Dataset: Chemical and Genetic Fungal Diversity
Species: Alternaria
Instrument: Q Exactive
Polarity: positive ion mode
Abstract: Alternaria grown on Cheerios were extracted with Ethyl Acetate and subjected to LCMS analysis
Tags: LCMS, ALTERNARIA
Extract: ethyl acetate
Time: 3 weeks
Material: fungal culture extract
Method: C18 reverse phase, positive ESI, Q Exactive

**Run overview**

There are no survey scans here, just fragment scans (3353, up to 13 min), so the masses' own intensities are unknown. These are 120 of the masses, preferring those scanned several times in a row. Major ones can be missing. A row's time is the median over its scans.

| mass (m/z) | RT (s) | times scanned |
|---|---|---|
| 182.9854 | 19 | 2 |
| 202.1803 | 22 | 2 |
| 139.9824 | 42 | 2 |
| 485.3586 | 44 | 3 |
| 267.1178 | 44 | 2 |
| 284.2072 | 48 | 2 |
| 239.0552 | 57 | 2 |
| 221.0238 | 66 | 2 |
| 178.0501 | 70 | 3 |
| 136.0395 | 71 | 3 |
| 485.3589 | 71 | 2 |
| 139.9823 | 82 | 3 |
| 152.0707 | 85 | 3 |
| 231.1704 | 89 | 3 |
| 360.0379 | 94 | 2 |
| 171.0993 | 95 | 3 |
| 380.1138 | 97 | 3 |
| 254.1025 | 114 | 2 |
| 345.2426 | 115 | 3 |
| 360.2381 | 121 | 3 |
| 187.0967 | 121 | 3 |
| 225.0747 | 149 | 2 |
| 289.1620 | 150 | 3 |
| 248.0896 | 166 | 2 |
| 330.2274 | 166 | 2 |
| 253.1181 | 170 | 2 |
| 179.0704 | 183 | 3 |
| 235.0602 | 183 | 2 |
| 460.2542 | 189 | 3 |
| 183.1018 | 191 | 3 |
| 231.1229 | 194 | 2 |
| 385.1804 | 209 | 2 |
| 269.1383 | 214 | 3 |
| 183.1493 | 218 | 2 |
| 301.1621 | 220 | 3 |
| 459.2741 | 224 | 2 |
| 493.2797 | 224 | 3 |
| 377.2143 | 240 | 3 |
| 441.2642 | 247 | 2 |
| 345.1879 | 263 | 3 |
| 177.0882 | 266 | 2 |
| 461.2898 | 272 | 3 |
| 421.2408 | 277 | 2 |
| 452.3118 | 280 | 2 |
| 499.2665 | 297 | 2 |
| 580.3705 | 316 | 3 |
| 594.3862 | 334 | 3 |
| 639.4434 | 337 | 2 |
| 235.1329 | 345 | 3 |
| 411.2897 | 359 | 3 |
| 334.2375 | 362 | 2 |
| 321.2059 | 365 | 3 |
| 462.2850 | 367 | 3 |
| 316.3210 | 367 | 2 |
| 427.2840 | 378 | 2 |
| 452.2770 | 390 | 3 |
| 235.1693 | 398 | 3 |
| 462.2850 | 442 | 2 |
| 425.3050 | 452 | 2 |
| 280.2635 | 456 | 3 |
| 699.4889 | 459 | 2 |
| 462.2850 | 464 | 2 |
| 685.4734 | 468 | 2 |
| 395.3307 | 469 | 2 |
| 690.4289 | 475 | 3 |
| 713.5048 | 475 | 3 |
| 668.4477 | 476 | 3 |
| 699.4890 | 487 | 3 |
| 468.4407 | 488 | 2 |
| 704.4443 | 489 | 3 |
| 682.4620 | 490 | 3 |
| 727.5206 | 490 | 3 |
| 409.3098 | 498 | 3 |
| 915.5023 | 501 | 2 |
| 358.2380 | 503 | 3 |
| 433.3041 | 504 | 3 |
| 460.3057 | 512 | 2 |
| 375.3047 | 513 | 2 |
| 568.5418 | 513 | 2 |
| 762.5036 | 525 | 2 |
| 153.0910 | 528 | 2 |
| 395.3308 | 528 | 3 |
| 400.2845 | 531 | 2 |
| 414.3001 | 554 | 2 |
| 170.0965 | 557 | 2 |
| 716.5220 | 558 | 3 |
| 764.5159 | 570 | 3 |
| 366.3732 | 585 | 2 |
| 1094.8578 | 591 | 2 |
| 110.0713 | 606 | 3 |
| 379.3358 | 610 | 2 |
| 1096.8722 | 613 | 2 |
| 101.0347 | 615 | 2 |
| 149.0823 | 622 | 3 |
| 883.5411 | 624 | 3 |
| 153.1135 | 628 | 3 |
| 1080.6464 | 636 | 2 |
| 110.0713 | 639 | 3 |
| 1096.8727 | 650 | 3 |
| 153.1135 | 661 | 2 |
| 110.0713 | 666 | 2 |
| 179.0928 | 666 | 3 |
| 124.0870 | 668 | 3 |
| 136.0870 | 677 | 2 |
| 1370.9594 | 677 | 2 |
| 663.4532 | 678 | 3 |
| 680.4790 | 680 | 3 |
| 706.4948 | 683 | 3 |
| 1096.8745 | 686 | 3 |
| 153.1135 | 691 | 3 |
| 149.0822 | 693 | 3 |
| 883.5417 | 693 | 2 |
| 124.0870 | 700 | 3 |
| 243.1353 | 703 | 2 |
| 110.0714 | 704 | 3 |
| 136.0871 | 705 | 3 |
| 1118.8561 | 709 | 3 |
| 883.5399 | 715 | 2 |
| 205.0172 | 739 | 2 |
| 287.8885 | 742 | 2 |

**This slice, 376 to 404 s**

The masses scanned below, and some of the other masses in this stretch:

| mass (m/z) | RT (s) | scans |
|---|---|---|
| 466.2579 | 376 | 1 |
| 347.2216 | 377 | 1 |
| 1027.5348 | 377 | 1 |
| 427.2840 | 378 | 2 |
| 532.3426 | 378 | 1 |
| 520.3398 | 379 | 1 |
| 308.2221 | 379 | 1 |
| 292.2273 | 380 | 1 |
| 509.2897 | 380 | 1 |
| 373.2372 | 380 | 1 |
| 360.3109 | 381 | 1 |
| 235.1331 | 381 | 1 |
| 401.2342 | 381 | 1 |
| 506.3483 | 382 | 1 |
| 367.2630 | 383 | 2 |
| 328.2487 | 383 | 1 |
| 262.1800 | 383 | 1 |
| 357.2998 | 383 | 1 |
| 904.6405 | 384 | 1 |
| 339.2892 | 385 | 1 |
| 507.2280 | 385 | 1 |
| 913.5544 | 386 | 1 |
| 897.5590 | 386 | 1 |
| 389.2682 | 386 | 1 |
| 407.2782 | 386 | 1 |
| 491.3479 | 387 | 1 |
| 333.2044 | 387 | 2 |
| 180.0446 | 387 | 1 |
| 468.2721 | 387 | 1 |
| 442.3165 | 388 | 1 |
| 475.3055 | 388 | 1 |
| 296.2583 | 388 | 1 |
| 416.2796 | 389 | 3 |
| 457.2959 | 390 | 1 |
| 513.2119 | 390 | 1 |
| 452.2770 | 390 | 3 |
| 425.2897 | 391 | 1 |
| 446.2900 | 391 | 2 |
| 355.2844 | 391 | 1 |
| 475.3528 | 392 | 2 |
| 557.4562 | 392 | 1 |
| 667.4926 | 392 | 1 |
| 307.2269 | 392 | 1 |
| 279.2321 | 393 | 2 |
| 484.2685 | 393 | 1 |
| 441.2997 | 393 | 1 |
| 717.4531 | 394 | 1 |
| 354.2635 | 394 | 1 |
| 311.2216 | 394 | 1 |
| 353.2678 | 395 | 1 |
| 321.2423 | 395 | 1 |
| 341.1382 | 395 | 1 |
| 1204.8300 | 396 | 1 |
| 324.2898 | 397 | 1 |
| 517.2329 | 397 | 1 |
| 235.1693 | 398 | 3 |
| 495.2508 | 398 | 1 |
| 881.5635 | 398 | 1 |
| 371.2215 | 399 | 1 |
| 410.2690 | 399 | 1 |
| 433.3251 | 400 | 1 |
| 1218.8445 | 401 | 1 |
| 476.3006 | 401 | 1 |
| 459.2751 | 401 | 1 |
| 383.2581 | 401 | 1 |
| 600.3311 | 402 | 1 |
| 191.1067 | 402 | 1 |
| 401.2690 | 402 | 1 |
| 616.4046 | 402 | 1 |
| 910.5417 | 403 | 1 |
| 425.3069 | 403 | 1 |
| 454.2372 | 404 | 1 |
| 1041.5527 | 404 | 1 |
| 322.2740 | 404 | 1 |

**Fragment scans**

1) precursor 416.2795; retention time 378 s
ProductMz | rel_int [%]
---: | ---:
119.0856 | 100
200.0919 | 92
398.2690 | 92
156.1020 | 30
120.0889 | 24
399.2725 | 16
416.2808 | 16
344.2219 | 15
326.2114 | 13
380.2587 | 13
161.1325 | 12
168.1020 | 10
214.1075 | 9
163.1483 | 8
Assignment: Level 3: related to the [M+H]+ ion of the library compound, CCC(C)c1c(O)c(C(=O)C2C3C(C)CC(C)CC3C=CC2C2(C)OC2C)c(O)n1C, with -CH2 (-14.0157 Da). Likely C25H37NO4, observed as [M+H]+. Probably one CH2 fewer (demethylated form or lower homolog); the site is not known. The scaffold is a hypothesis.
Peaks:
  m/z 119.0856 C9H11+
  m/z 156.1020 C8H14NO2+
  m/z 161.1325 C12H17+
  m/z 163.1483 C12H19+
  m/z 168.1020 C9H14NO2+
  m/z 200.0919 C9H14NO4+
  m/z 214.1075 C10H16NO4+
  m/z 326.2114 C21H28NO2+ loss of C4H10O2
  m/z 344.2219 C21H30NO3+ loss of C4H8O
  m/z 380.2587 C25H34NO2+ loss of 2 H2O
  m/z 398.2690 C25H36NO3+ loss of H2O
  m/z 416.2808 precursor

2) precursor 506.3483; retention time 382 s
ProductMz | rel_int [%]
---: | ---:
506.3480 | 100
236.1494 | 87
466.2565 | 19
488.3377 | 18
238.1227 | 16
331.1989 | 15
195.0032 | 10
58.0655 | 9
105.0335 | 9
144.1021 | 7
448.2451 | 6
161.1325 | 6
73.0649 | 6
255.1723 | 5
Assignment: Lipid: LDGTS 19:5 (C29H47NO6, [M+H]+).
Peaks:
  m/z 58.0655 C3H8N+
  m/z 73.0649 C4H9O+
  m/z 105.0335 C7H5O+
  m/z 144.1021 C7H14NO2+
  m/z 161.1325 C12H17+
  m/z 236.1494 C10H22NO5+
  m/z 238.1227 C16H16NO+
  m/z 488.3377 C29H46NO5+ loss of H2O
  m/z 506.3480 precursor

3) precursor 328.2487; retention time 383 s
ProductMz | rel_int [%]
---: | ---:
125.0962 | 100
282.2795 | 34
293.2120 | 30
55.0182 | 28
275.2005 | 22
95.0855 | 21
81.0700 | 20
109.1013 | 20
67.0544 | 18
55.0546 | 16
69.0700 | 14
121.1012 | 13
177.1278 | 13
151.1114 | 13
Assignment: C18H34NO4+; most likely C18H30O4 as [M+NH4]+. No structure assigned. Class: Fatty Acyls.
Peaks:
  m/z 55.0182 C3H3O+
  m/z 55.0546 C4H7+
  m/z 67.0544 C5H7+
  m/z 69.0700 C5H9+
  m/z 81.0700 C6H9+
  m/z 95.0855 C7H11+
  m/z 109.1013 C8H13+
  m/z 121.1012 C9H13+
  m/z 125.0962 C8H13O+
  m/z 151.1114 C10H15O+
  m/z 177.1278 C12H17O+
  m/z 275.2005 C18H27O2+ loss of 2 H2O + NH3
  m/z 293.2120 C18H29O3+ loss of H2O + NH3

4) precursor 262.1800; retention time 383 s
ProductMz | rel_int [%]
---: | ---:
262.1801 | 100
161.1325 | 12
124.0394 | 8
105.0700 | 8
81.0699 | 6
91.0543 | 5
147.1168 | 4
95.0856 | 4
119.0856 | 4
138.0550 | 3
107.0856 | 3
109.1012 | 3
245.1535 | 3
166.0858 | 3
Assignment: The ion is C16H24NO2+.
Peaks:
  m/z 81.0699 C6H9+
  m/z 91.0543 C7H7+
  m/z 95.0856 C7H11+
  m/z 105.0700 C8H9+
  m/z 107.0856 C8H11+
  m/z 109.1012 C8H13+
  m/z 119.0856 C9H11+
  m/z 124.0394 C6H6NO2+
  m/z 138.0550 C7H8NO2+
  m/z 147.1168 C11H15+
  m/z 161.1325 C12H17+
  m/z 166.0858 C9H12NO2+ loss of C7H12
  m/z 245.1535 C16H21O2+ loss of NH3
  m/z 262.1801 precursor

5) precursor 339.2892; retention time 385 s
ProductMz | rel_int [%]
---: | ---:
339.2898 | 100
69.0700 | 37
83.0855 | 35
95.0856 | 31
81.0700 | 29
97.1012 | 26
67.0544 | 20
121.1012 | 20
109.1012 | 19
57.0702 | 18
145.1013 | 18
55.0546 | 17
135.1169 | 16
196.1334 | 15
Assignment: The ion is C21H39O3+. Class: Glycerolipids.
Peaks:
  m/z 55.0546 C4H7+
  m/z 57.0702 C4H9+
  m/z 67.0544 C5H7+
  m/z 69.0700 C5H9+
  m/z 81.0700 C6H9+
  m/z 83.0855 C6H11+
  m/z 95.0856 C7H11+
  m/z 97.1012 C7H13+
  m/z 109.1012 C8H13+
  m/z 121.1012 C9H13+
  m/z 135.1169 C10H15+
  m/z 145.1013 C11H13+
  m/z 339.2898 precursor

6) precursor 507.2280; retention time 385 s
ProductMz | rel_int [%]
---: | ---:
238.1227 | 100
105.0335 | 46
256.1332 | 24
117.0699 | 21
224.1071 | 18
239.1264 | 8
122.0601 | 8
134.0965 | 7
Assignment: Asperphenamate, C32H30N2O4, [M+H]+, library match (level 2). SMILES c1ccc(C(=O)NC(Cc2ccccc2)C(=O)OCC(Cc2ccccc2)NC(=O)c2ccccc2)cc1. (Organic acids and derivatives > Carboxylic acids and derivatives).
Peaks:
  m/z 105.0335 C7H5O+ benzoyl
  m/z 117.0699 C9H9+
  m/z 122.0601 C7H8NO+
  m/z 134.0965 C9H12N+
  m/z 224.1071 C15H14NO+
  m/z 238.1227 C16H16NO+
  m/z 256.1332 C16H18NO2+

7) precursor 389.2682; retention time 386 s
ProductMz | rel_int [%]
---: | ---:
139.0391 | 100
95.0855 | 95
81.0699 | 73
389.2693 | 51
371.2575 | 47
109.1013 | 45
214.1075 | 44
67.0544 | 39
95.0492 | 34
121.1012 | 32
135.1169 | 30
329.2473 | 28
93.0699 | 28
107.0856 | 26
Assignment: The ion is C24H37O4+.
Peaks:
  m/z 67.0544 C5H7+
  m/z 81.0699 C6H9+
  m/z 93.0699 C7H9+
  m/z 95.0492 C6H7O+
  m/z 95.0855 C7H11+
  m/z 107.0856 C8H11+
  m/z 109.1013 C8H13+
  m/z 121.1012 C9H13+
  m/z 135.1169 C10H15+
  m/z 139.0391 C7H7O3+
  m/z 329.2473 C22H33O2+ loss of C2H4O2
  m/z 371.2575 C24H35O3+ loss of H2O
  m/z 389.2693 precursor

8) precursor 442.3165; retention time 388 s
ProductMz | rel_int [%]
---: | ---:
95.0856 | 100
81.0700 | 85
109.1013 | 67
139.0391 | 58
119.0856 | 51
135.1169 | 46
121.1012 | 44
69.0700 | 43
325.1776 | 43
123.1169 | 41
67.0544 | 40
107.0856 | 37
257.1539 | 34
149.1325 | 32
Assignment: The ion is C24H44NO6+.
Peaks:
  m/z 67.0544 C5H7+
  m/z 69.0700 C5H9+
  m/z 81.0700 C6H9+
  m/z 95.0856 C7H11+
  m/z 107.0856 C8H11+
  m/z 109.1013 C8H13+
  m/z 119.0856 C9H11+
  m/z 121.1012 C9H13+
  m/z 123.1169 C9H15+
  m/z 135.1169 C10H15+
  m/z 139.0391 C7H7O3+
  m/z 149.1325 C11H17+

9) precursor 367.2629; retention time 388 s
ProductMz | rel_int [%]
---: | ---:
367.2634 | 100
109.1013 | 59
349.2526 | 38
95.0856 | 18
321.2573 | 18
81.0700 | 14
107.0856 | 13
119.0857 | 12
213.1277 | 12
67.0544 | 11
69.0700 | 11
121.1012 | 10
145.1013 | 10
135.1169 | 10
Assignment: Ion formula probably C25H35O2+.
Peaks:
  m/z 67.0544 C5H7+
  m/z 69.0700 C5H9+
  m/z 81.0700 C6H9+
  m/z 95.0856 C7H11+
  m/z 107.0856 C8H11+
  m/z 109.1013 C8H13+
  m/z 119.0857 C9H11+
  m/z 121.1012 C9H13+
  m/z 135.1169 C10H15+
  m/z 145.1013 C11H13+
  m/z 213.1277 C15H17O+
  m/z 321.2573 C24H33+ loss of CH2O2
  m/z 349.2526 C25H33O+ loss of H2O
  m/z 367.2634 precursor

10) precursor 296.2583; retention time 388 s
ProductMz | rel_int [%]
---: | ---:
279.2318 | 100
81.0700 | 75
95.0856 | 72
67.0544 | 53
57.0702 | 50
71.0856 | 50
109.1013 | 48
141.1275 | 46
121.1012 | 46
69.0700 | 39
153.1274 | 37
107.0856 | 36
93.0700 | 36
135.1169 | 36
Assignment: The ion is C18H34NO2+.
Peaks:
  m/z 57.0702 C4H9+
  m/z 67.0544 C5H7+
  m/z 69.0700 C5H9+
  m/z 71.0856 C5H11+
  m/z 81.0700 C6H9+
  m/z 93.0700 C7H9+
  m/z 95.0856 C7H11+
  m/z 107.0856 C8H11+
  m/z 109.1013 C8H13+
  m/z 121.1012 C9H13+
  m/z 135.1169 C10H15+
  m/z 141.1275 C9H17O+
  m/z 153.1274 C10H17O+
  m/z 279.2318 C18H31O2+ loss of NH3

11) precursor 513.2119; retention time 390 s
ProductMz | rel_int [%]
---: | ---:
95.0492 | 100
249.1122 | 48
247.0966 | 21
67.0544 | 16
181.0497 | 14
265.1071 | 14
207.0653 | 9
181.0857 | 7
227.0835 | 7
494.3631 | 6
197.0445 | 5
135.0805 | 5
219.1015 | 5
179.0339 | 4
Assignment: The ion is C28H33O9+.
Peaks:
  m/z 67.0544 C5H7+
  m/z 95.0492 C6H7O+
  m/z 135.0805 C9H11O+
  m/z 179.0339 C9H7O4+
  m/z 181.0497 C9H9O4+
  m/z 181.0857 C10H13O3+
  m/z 197.0445 C9H9O5+
  m/z 207.0653 C11H11O4+
  m/z 219.1015 C13H15O3+
  m/z 247.0966 C14H15O4+
  m/z 249.1122 C14H17O4+
  m/z 265.1071 C14H17O5+

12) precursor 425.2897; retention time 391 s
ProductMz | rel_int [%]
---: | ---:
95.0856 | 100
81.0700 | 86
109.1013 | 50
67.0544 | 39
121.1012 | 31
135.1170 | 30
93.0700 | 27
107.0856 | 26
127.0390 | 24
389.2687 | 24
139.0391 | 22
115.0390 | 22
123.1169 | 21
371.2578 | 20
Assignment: The ion is C24H41O6+.
Peaks:
  m/z 67.0544 C5H7+
  m/z 81.0700 C6H9+
  m/z 93.0700 C7H9+
  m/z 95.0856 C7H11+
  m/z 107.0856 C8H11+
  m/z 109.1013 C8H13+
  m/z 115.0390 C5H7O3+
  m/z 121.1012 C9H13+
  m/z 123.1169 C9H15+
  m/z 127.0390 C6H7O3+
  m/z 135.1170 C10H15+
  m/z 139.0391 C7H7O3+
  m/z 371.2578 C24H35O3+ loss of 3 H2O
  m/z 389.2687 C24H37O4+ loss of 2 H2O

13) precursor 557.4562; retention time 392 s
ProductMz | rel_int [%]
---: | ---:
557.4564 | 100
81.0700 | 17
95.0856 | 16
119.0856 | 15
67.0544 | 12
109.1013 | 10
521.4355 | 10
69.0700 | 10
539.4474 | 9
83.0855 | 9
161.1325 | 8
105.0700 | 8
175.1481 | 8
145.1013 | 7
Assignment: The ion is C36H61O4+. Class: Fatty Acyls.
Peaks:
  m/z 67.0544 C5H7+
  m/z 69.0700 C5H9+
  m/z 81.0700 C6H9+
  m/z 83.0855 C6H11+
  m/z 95.0856 C7H11+
  m/z 105.0700 C8H9+
  m/z 109.1013 C8H13+
  m/z 119.0856 C9H11+
  m/z 145.1013 C11H13+
  m/z 161.1325 C12H17+
  m/z 175.1481 C13H19+
  m/z 521.4355 C36H57O2+ loss of 2 H2O
  m/z 539.4474 C36H59O3+ loss of H2O
  m/z 557.4564 precursor

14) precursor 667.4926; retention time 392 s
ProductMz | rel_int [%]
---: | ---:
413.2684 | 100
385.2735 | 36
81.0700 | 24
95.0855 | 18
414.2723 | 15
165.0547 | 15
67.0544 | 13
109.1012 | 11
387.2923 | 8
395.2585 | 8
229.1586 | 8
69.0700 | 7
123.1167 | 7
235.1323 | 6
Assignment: Formula C42H66O6 ([M+H]+), rings plus double bonds: 10. No structure assigned.
Peaks:
  m/z 67.0544 C5H7+
  m/z 69.0700 C5H9+
  m/z 81.0700 C6H9+
  m/z 95.0855 C7H11+
  m/z 109.1012 C8H13+
  m/z 123.1167 C9H15+
  m/z 165.0547 C9H9O3+
  m/z 229.1586 C16H21O+
  m/z 235.1323 C14H19O3+
  m/z 385.2735 C25H37O3+
  m/z 395.2585 C26H35O3+
  m/z 413.2684 C26H37O4+

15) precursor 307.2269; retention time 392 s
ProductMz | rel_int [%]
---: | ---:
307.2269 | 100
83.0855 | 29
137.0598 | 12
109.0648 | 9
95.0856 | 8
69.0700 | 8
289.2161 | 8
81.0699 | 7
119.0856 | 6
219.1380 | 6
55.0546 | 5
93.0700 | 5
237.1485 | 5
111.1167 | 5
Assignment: The ion is C19H31O3+.
Peaks:
  m/z 55.0546 C4H7+
  m/z 69.0700 C5H9+
  m/z 81.0699 C6H9+
  m/z 83.0855 C6H11+
  m/z 93.0700 C7H9+
  m/z 95.0856 C7H11+
  m/z 109.0648 C7H9O+
  m/z 111.1167 C8H15+
  m/z 119.0856 C9H11+
  m/z 137.0598 C8H9O2+
  m/z 219.1380 C14H19O2+ loss of C5H12O
  m/z 237.1485 C14H21O3+ loss of C5H10
  m/z 289.2161 C19H29O2+ loss of H2O
  m/z 307.2269 precursor

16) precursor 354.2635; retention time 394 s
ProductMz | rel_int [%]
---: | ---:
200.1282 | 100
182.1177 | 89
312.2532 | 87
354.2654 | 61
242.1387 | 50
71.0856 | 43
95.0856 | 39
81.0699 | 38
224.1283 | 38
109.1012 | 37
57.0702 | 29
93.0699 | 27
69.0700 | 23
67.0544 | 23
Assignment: The ion is C20H36NO4+.
Peaks:
  m/z 57.0702 C4H9+
  m/z 67.0544 C5H7+
  m/z 69.0700 C5H9+
  m/z 71.0856 C5H11+
  m/z 81.0699 C6H9+
  m/z 93.0699 C7H9+
  m/z 95.0856 C7H11+
  m/z 109.1012 C8H13+
  m/z 182.1177 C10H16NO2+
  m/z 200.1282 C10H18NO3+
  m/z 224.1283 C12H18NO3+
  m/z 242.1387 C12H20NO4+
  m/z 312.2532 C18H34NO3+ loss of C2H2O
  m/z 354.2654 precursor

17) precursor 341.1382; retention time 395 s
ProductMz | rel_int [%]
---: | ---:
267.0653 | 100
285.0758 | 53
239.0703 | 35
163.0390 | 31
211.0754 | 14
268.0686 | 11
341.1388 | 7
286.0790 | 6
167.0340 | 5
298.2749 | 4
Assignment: The ion is C20H21O5+.
Peaks:
  m/z 163.0390 C9H7O3+
  m/z 167.0340 C8H7O4+
  m/z 211.0754 C14H11O2+
  m/z 239.0703 C15H11O3+
  m/z 267.0653 C16H11O4+ loss of C4H10O
  m/z 285.0758 C16H13O5+ loss of C4H8
  m/z 341.1388 precursor

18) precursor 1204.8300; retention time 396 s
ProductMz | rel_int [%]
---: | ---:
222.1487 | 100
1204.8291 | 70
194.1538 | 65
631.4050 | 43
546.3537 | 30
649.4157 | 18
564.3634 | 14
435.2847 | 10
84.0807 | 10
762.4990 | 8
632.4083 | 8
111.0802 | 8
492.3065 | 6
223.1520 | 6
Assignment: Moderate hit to Leucinostatin B, CCC(=O)CC(O)CC(C)CC(NC(=O)C1CC(C)CN1C(=O)C=CC(C)CC)C(=O)NC(C(=O)NC(C)(C)C(=O)NC(CC(C)C)C(=O)NC(CC(C)C)C(=O)NC(C)(C)C(=O)NC(C)(C)C(=O)NCCC(=O)NC(C)CNC)C(O)C(C)C; C61H109N11O13 as [M+H]+. The formula is firmer than the structure. (Organic acids and derivatives > Carboxylic acids and derivatives).
Peaks:
  m/z 84.0807 C5H10N+
  m/z 111.0802 C7H11O+
  m/z 194.1538 C12H20NO+
  m/z 222.1487 C13H20NO2+
  m/z 435.2847 C24H39N2O5+
  m/z 492.3065 C26H42N3O6+
  m/z 1204.8291 precursor

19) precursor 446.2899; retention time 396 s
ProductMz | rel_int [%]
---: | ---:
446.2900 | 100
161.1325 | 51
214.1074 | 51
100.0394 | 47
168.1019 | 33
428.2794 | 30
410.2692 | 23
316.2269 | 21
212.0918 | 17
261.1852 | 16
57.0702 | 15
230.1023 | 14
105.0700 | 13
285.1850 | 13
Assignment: The ion is C26H40NO5+.
Peaks:
  m/z 57.0702 C4H9+
  m/z 100.0394 C4H6NO2+
  m/z 105.0700 C8H9+
  m/z 161.1325 C12H17+
  m/z 168.1019 C9H14NO2+
  m/z 212.0918 C10H14NO4+
  m/z 214.1074 C10H16NO4+
  m/z 230.1023 C10H16NO5+
  m/z 261.1852 C17H25O2+
  m/z 285.1850 C19H25O2+
  m/z 316.2269 C20H30NO2+
  m/z 410.2692 C26H36NO3+ loss of 2 H2O
  m/z 428.2794 C26H38NO4+ loss of H2O
  m/z 446.2900 precursor

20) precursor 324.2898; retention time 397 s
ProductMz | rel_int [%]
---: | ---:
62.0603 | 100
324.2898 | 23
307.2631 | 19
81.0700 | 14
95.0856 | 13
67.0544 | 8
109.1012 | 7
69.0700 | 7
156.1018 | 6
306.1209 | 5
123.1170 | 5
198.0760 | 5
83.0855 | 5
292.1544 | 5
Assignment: [M+H]+ of NAE 18:2, C20H37NO2.
Peaks:
  m/z 62.0603 C2H8NO+
  m/z 67.0544 C5H7+
  m/z 69.0700 C5H9+
  m/z 81.0700 C6H9+
  m/z 83.0855 C6H11+
  m/z 95.0856 C7H11+
  m/z 109.1012 C8H13+
  m/z 123.1170 C9H15+
  m/z 156.1018 C8H14NO2+
  m/z 307.2631 C20H35O2+ loss of NH3
  m/z 324.2898 precursor

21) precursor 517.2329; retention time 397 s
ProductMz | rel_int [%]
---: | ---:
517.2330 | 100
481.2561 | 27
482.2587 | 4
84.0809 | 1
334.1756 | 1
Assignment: C27H39ClNaO6+; most likely C27H39ClO6 as [M+Na]+. No structure assigned.
Peaks:
  m/z 481.2561 C27H38NaO6+ loss of HCl
  m/z 517.2330 precursor

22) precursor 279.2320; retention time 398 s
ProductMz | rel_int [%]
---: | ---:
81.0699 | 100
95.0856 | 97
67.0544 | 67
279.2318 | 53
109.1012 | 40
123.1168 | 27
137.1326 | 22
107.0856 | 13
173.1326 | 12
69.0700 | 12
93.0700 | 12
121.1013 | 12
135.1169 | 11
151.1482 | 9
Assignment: The ion is C18H31O2+. Class: Fatty Acyls.
Peaks:
  m/z 67.0544 C5H7+
  m/z 69.0700 C5H9+
  m/z 81.0699 C6H9+
  m/z 93.0700 C7H9+
  m/z 95.0856 C7H11+
  m/z 107.0856 C8H11+
  m/z 109.1012 C8H13+
  m/z 121.1013 C9H13+
  m/z 123.1168 C9H15+
  m/z 135.1169 C10H15+
  m/z 137.1326 C10H17+
  m/z 151.1482 C11H19+
  m/z 279.2318 precursor

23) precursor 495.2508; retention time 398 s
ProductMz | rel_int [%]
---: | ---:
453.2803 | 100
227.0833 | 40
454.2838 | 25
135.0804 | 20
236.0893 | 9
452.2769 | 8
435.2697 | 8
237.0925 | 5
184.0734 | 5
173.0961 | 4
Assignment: Comes out with scan 21, and together they fit one molecule, C27H39ClO6, as [M+Na]+ there and [M+H]+ here. That would make the ion C27H40ClO6+.

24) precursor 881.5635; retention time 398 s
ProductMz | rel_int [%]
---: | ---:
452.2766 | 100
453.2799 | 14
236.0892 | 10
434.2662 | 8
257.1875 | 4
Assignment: [2M+Na]+ of C26H39NO4; a weak lead is Antibiotic PF 1052, CCC(C)C1C(=O)C(=C(O)C2C3C(C)CC(C)CC3C=CC2C2(C)OC2C)C(=O)N1C or something close to it. This ion alone may not settle the call.
Peaks:
  m/z 236.0892 C10H15NNaO4+
  m/z 257.1875 C16H26NaO+
  m/z 434.2662 C26H37NNaO3+
  m/z 452.2766 C26H39NNaO4+

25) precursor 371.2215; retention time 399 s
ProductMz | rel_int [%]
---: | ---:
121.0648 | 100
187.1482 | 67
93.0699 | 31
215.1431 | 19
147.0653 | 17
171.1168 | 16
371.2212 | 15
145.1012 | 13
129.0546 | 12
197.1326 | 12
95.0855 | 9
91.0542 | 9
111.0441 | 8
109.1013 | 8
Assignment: The ion is C23H31O4+.
Peaks:
  m/z 91.0542 C7H7+
  m/z 93.0699 C7H9+
  m/z 95.0855 C7H11+
  m/z 109.1013 C8H13+
  m/z 111.0441 C6H7O2+
  m/z 121.0648 C8H9O+
  m/z 129.0546 C6H9O3+
  m/z 145.1012 C11H13+
  m/z 147.0653 C6H11O4+
  m/z 171.1168 C13H15+
  m/z 187.1482 C14H19+
  m/z 197.1326 C15H17+
  m/z 215.1431 C15H19O+
  m/z 371.2212 precursor
Candidates, with the chance of each:
  CC=CC=CC=CC(=O)C1C=C2COC(=O)C2(O)C2(C)CCCC(C)(C)C12 as [M+H]+, p=0.06
  CC=CC=CC=CC(=O)OC1C=C2COC(O)C2(O)C2(C)CCCC(C)(C)C12 as [M+H-H2O]+, p=0.04
  something else, p=0.90

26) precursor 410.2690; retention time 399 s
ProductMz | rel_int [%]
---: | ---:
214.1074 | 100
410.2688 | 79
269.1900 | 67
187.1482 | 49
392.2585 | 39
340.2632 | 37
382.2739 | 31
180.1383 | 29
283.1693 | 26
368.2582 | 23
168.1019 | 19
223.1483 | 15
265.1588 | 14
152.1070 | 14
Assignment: Losses from the precursor: H2O to 392.2585, CO to 382.2739, C2H2O to 368.2582. Low-mass fragments fit 152.1070 C9H14NO+. No formula scored well. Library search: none.

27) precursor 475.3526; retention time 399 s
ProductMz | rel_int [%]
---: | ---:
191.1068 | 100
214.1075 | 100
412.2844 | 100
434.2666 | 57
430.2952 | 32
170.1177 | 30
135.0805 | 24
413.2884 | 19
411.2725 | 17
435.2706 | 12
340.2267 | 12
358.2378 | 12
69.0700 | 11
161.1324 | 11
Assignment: Losses from the precursor: C2H7N to 430.2952. Low-mass fragments fit 170.1177 C9H16NO2+, 161.1324 C12H17+, 135.0805 C9H11O+, 69.0700 C5H9+. Candidate ion formulas, none certain: C28H47N2O4+ 0.27. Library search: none.

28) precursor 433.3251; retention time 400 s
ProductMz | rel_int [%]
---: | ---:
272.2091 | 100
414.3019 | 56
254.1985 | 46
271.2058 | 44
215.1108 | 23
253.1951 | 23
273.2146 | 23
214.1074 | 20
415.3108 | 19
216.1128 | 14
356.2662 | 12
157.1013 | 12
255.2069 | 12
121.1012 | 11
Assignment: Low-mass fragments fit 157.1013 C12H13+, 121.1012 C9H13+. No formula scored well. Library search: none.

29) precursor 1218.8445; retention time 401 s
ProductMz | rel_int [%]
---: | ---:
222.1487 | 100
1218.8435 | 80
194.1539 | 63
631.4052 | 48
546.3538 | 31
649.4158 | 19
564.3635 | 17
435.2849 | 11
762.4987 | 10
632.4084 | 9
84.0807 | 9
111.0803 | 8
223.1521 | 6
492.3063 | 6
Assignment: [M+H]+ of Leucinostatin A (C62H111N11O13); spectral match. CCC(=O)CC(O)CC(C)CC(NC(=O)C1CC(C)CN1C(=O)C=CC(C)CC)C(=O)NC(C(=O)NC(C)(C)C(=O)NC(CC(C)C)C(=O)NC(CC(C)C)C(=O)NC(C)(C)C(=O)NC(C)(C)C(=O)NCCC(=O)NC(C)CN(C)C)C(O)C(C)C Isomers are not excluded. Class: Organic acids and derivatives / Peptidomimetics.
Peaks:
  m/z 111.0803 C7H11O+
  m/z 194.1539 C12H20NO+
  m/z 222.1487 C13H20NO2+
  m/z 435.2849 C24H39N2O5+
  m/z 492.3063 C26H42N3O6+
  m/z 1218.8435 precursor

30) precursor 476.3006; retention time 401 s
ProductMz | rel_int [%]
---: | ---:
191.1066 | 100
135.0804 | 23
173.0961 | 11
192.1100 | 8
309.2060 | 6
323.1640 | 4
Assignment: [M+NH4]+ of C27H38O6, probably CCCCOCCOCC(O)COc1ccc(C(C)(C)c2ccc(OCC3CO3)cc2)cc1. Class: Benzene and substituted derivatives.
Peaks:
  m/z 135.0804 C9H11O+
  m/z 173.0961 C12H13O+
  m/z 191.1066 C12H15O2+
  m/z 309.2060 C18H29O4+
Candidates for C27H38O6 [M+NH4]+, with the chance of each:
  CCCCOCCOCC(O)COc1ccc(C(C)(C)c2ccc(OCC3CO3)cc2)cc1, p=0.78
  something else, p=0.22

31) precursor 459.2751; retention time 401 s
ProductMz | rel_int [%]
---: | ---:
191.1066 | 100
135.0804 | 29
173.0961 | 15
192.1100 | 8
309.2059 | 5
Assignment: Elutes with scan 30, and the two masses fit one molecule, C27H38O6, as [M+NH4]+ there and [M+H]+ here. [M+H]+ of C27H38O6, probably CCCCOCCOCC(O)COc1ccc(C(C)(C)c2ccc(OCC3CO3)cc2)cc1. Class: Benzene and substituted derivatives.
Peaks:
  m/z 135.0804 C9H11O+
  m/z 173.0961 C12H13O+
  m/z 191.1066 C12H15O2+
  m/z 309.2059 C18H29O4+
Candidates for C27H38O6 [M+H]+, with the chance of each:
  CCCCOCCOCC(O)COc1ccc(C(C)(C)c2ccc(OCC3CO3)cc2)cc1, p=0.71
  something else, p=0.29

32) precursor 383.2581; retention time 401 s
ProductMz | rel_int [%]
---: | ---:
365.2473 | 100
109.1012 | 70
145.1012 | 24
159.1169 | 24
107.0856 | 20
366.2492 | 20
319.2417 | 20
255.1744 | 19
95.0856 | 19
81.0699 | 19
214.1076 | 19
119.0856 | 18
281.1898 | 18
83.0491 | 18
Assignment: The ion is C25H35O3+. Class: Prenol lipids.
Peaks:
  m/z 81.0699 C6H9+
  m/z 83.0491 C5H7O+
  m/z 95.0856 C7H11+
  m/z 107.0856 C8H11+
  m/z 109.1012 C8H13+
  m/z 119.0856 C9H11+
  m/z 145.1012 C11H13+
  m/z 159.1169 C12H15+
  m/z 255.1744 C18H23O+
  m/z 281.1898 C20H25O+
  m/z 319.2417 C24H31+ loss of CH2O2 + H2O
  m/z 365.2473 C25H33O2+ loss of H2O

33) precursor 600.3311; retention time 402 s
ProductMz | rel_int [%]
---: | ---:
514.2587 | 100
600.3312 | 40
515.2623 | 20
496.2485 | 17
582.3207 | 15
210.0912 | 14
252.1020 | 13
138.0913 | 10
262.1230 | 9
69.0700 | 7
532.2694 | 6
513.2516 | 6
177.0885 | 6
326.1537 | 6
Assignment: Losses from the precursor: H2O to 582.3207. Candidate ion formulas, none certain: C37H46NO6+ 0.79. Assuming C37H46NO6+: fragments: 582.3207 C37H44NO5+, 532.2694 C32H38NO6+, 514.2587 C32H36NO5+, 496.2485 C32H34NO4+, 326.1537 C23H20NO+, 262.1230 C18H16NO+, 252.1020 C16H14NO2+, 210.0912 C14H12NO+, 138.0913 C8H12NO+, 69.0700 C5H9+. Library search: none.

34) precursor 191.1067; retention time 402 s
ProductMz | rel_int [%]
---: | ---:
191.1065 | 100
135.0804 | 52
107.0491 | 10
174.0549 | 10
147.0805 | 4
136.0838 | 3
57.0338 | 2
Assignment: The ion is C12H15O2+.
Peaks:
  m/z 57.0338 C3H5O+
  m/z 107.0491 C7H7O+ loss of C5H8O
  m/z 135.0804 C9H11O+ loss of C3H4O
  m/z 147.0805 C10H11O+ loss of C2H4O
  m/z 191.1065 precursor

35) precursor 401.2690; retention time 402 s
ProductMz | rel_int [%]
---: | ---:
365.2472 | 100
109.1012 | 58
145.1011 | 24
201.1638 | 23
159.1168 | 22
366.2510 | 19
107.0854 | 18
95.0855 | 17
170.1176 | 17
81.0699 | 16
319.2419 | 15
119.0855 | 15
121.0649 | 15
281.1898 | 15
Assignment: C25H37O4+; most likely C25H36O4 as [M+H]+. No structure assigned.
Peaks:
  m/z 81.0699 C6H9+
  m/z 95.0855 C7H11+
  m/z 107.0854 C8H11+
  m/z 109.1012 C8H13+
  m/z 119.0855 C9H11+
  m/z 121.0649 C8H9O+
  m/z 145.1011 C11H13+
  m/z 159.1168 C12H15+
  m/z 201.1638 C15H21+
  m/z 281.1898 C20H25O+
  m/z 319.2419 C24H31+
  m/z 365.2472 C25H33O2+ loss of 2 H2O
Candidates for C25H36O4 [M+H]+, with the chance of each:
  Ophiobolin A, CC(C)=CC1CC(C)C2(CCC3(C)CC4C(C(=O)CC4(C)O)C(C=O)=CCC32)O1, p=0.25
  something else, p=0.75

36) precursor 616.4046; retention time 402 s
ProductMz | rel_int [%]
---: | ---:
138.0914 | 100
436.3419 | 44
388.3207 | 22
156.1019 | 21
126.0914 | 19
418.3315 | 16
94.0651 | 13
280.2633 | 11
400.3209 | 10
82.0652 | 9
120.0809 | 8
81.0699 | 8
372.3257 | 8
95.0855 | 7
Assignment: C32H58NO10+; most likely C32H57NO10 as [M+H]+. No structure assigned.
Peaks:
  m/z 81.0699 C6H9+
  m/z 82.0652 C5H8N+
  m/z 94.0651 C6H8N+
  m/z 95.0855 C7H11+
  m/z 120.0809 C8H10N+
  m/z 126.0914 C7H12NO+
  m/z 138.0914 C8H12NO+
  m/z 156.1019 C8H14NO2+
  m/z 280.2633 C18H34NO+
  m/z 372.3257 C25H42NO+
  m/z 388.3207 C25H42NO2+
  m/z 418.3315 C26H44NO3+
  m/z 436.3419 C26H46NO4+

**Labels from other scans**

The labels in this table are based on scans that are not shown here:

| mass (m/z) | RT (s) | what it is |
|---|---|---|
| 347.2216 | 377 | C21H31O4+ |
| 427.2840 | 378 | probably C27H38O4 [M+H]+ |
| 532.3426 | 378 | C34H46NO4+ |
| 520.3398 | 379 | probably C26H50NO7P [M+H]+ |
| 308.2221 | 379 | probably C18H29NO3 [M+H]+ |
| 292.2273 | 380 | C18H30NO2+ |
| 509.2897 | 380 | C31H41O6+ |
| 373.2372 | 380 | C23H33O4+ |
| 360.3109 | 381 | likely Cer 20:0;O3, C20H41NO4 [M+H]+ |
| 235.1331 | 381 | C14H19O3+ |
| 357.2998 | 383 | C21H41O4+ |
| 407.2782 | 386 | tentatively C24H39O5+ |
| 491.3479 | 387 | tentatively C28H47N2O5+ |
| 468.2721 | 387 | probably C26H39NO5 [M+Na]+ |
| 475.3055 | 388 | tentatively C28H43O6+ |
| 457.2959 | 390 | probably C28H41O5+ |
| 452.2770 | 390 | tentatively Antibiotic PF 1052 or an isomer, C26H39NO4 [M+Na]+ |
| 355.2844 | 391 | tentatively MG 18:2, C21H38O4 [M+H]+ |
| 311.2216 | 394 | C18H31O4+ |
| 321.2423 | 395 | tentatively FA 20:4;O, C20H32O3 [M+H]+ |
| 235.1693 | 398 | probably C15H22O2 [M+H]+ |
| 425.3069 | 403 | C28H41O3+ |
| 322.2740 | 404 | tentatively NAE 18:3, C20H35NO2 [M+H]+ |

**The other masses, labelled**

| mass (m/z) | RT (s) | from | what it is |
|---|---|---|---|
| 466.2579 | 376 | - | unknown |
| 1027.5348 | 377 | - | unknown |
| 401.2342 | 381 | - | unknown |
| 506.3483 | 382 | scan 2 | LDGTS 19:5, C29H47NO6 [M+H]+ |
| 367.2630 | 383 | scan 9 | tentatively C25H35O2+ |
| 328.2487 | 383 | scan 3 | probably C18H30O4 [M+NH4]+ |
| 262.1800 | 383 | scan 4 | C16H24NO2+ |
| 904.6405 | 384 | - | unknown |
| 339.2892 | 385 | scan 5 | C21H39O3+ |
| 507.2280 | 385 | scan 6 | putatively Asperphenamate, C32H30N2O4 [M+H]+ |
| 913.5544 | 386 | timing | probably [2M+Na]+ of the molecule that gives 468.2721 (C26H39NO5) |
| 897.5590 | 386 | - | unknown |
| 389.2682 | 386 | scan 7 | C24H37O4+ |
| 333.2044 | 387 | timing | probably [M+Na]+ of the molecule that gives 328.2487 (C18H30O4) |
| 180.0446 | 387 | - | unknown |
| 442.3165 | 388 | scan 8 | C24H44NO6+ |
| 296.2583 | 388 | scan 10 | C18H34NO2+ |
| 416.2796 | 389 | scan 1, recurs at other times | probably C25H37NO4 [M+H]+ (perhaps background, or a peak's tail) |
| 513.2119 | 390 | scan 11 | C28H33O9+ |
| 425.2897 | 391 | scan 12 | C24H41O6+ |
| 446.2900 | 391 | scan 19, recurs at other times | C26H40NO5+ (perhaps background, or a peak's tail) |
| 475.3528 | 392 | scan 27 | unknown |
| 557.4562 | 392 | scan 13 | C36H61O4+ |
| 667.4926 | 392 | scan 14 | probably C42H66O6 [M+H]+ |
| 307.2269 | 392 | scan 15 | C19H31O3+ |
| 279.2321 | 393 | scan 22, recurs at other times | C18H31O2+ (perhaps background, or a peak's tail) |
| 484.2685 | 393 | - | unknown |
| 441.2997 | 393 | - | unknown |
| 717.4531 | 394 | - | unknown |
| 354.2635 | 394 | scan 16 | C20H36NO4+ |
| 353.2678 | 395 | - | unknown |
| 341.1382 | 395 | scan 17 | C20H21O5+ |
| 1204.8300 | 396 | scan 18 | tentatively Leucinostatin B or an isomer, C61H109N11O13 [M+H]+ |
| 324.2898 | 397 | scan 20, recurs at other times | NAE 18:2, C20H37NO2 [M+H]+ (perhaps background, or a peak's tail) |
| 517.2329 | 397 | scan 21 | probably C27H39ClO6 [M+Na]+ |
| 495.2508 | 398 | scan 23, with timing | probably [M+H]+ of the molecule that gives 517.2329 (C27H39ClO6) |
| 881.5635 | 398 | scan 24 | tentatively Antibiotic PF 1052 or an isomer, C26H39NO4 [2M+Na]+ |
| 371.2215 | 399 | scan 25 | C23H31O4+ |
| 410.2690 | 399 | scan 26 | unknown |
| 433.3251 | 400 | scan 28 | unknown |
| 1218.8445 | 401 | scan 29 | putatively Leucinostatin A or an isomer, C62H111N11O13 [M+H]+ |
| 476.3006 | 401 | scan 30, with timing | probably [M+NH4]+ of the molecule that gives 459.2751 (C27H38O6), usually a lab contaminant |
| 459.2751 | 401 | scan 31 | likely CCCCOCCOCC(O)COc1ccc(C(C)(C)c2ccc(OCC3CO3)cc2)cc1, C27H38O6 [M+H]+, usually a lab contaminant |
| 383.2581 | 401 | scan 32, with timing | probably [M+H-H2O]+ of the molecule that gives 401.2690 (C25H36O4) |
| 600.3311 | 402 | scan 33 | unknown |
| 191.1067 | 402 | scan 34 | C12H15O2+ |
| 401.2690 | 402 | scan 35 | probably C25H36O4 [M+H]+ |
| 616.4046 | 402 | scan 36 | probably C32H57NO10 [M+H]+ |
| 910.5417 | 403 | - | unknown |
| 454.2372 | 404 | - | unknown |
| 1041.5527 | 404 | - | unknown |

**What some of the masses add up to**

- At 383 s, 2 masses probably come from one molecule, C18H30O4: 328.2487 [M+NH4]+ and 333.2044 [M+Na]+.
- At 387 s, 2 masses probably come from one molecule, C26H39NO5: 468.2721 [M+Na]+ and 913.5544 [2M+Na]+.
- At 397 s, 2 masses probably come from one molecule, C27H39ClO6: 517.2329 [M+Na]+ and 495.2508 [M+H]+.
- At 401 s, 2 masses probably come from one molecule, likely CCCCOCCOCC(O)COc1ccc(C(C)(C)c2ccc(OCC3CO3)cc2)cc1 (C27H38O6), usually a lab contaminant: 459.2751 [M+H]+ and 476.3006 [M+NH4]+.
- At 402 s, 2 masses probably come from one molecule, C25H36O4: 401.2690 [M+H]+ and 383.2581 [M+H-H2O]+.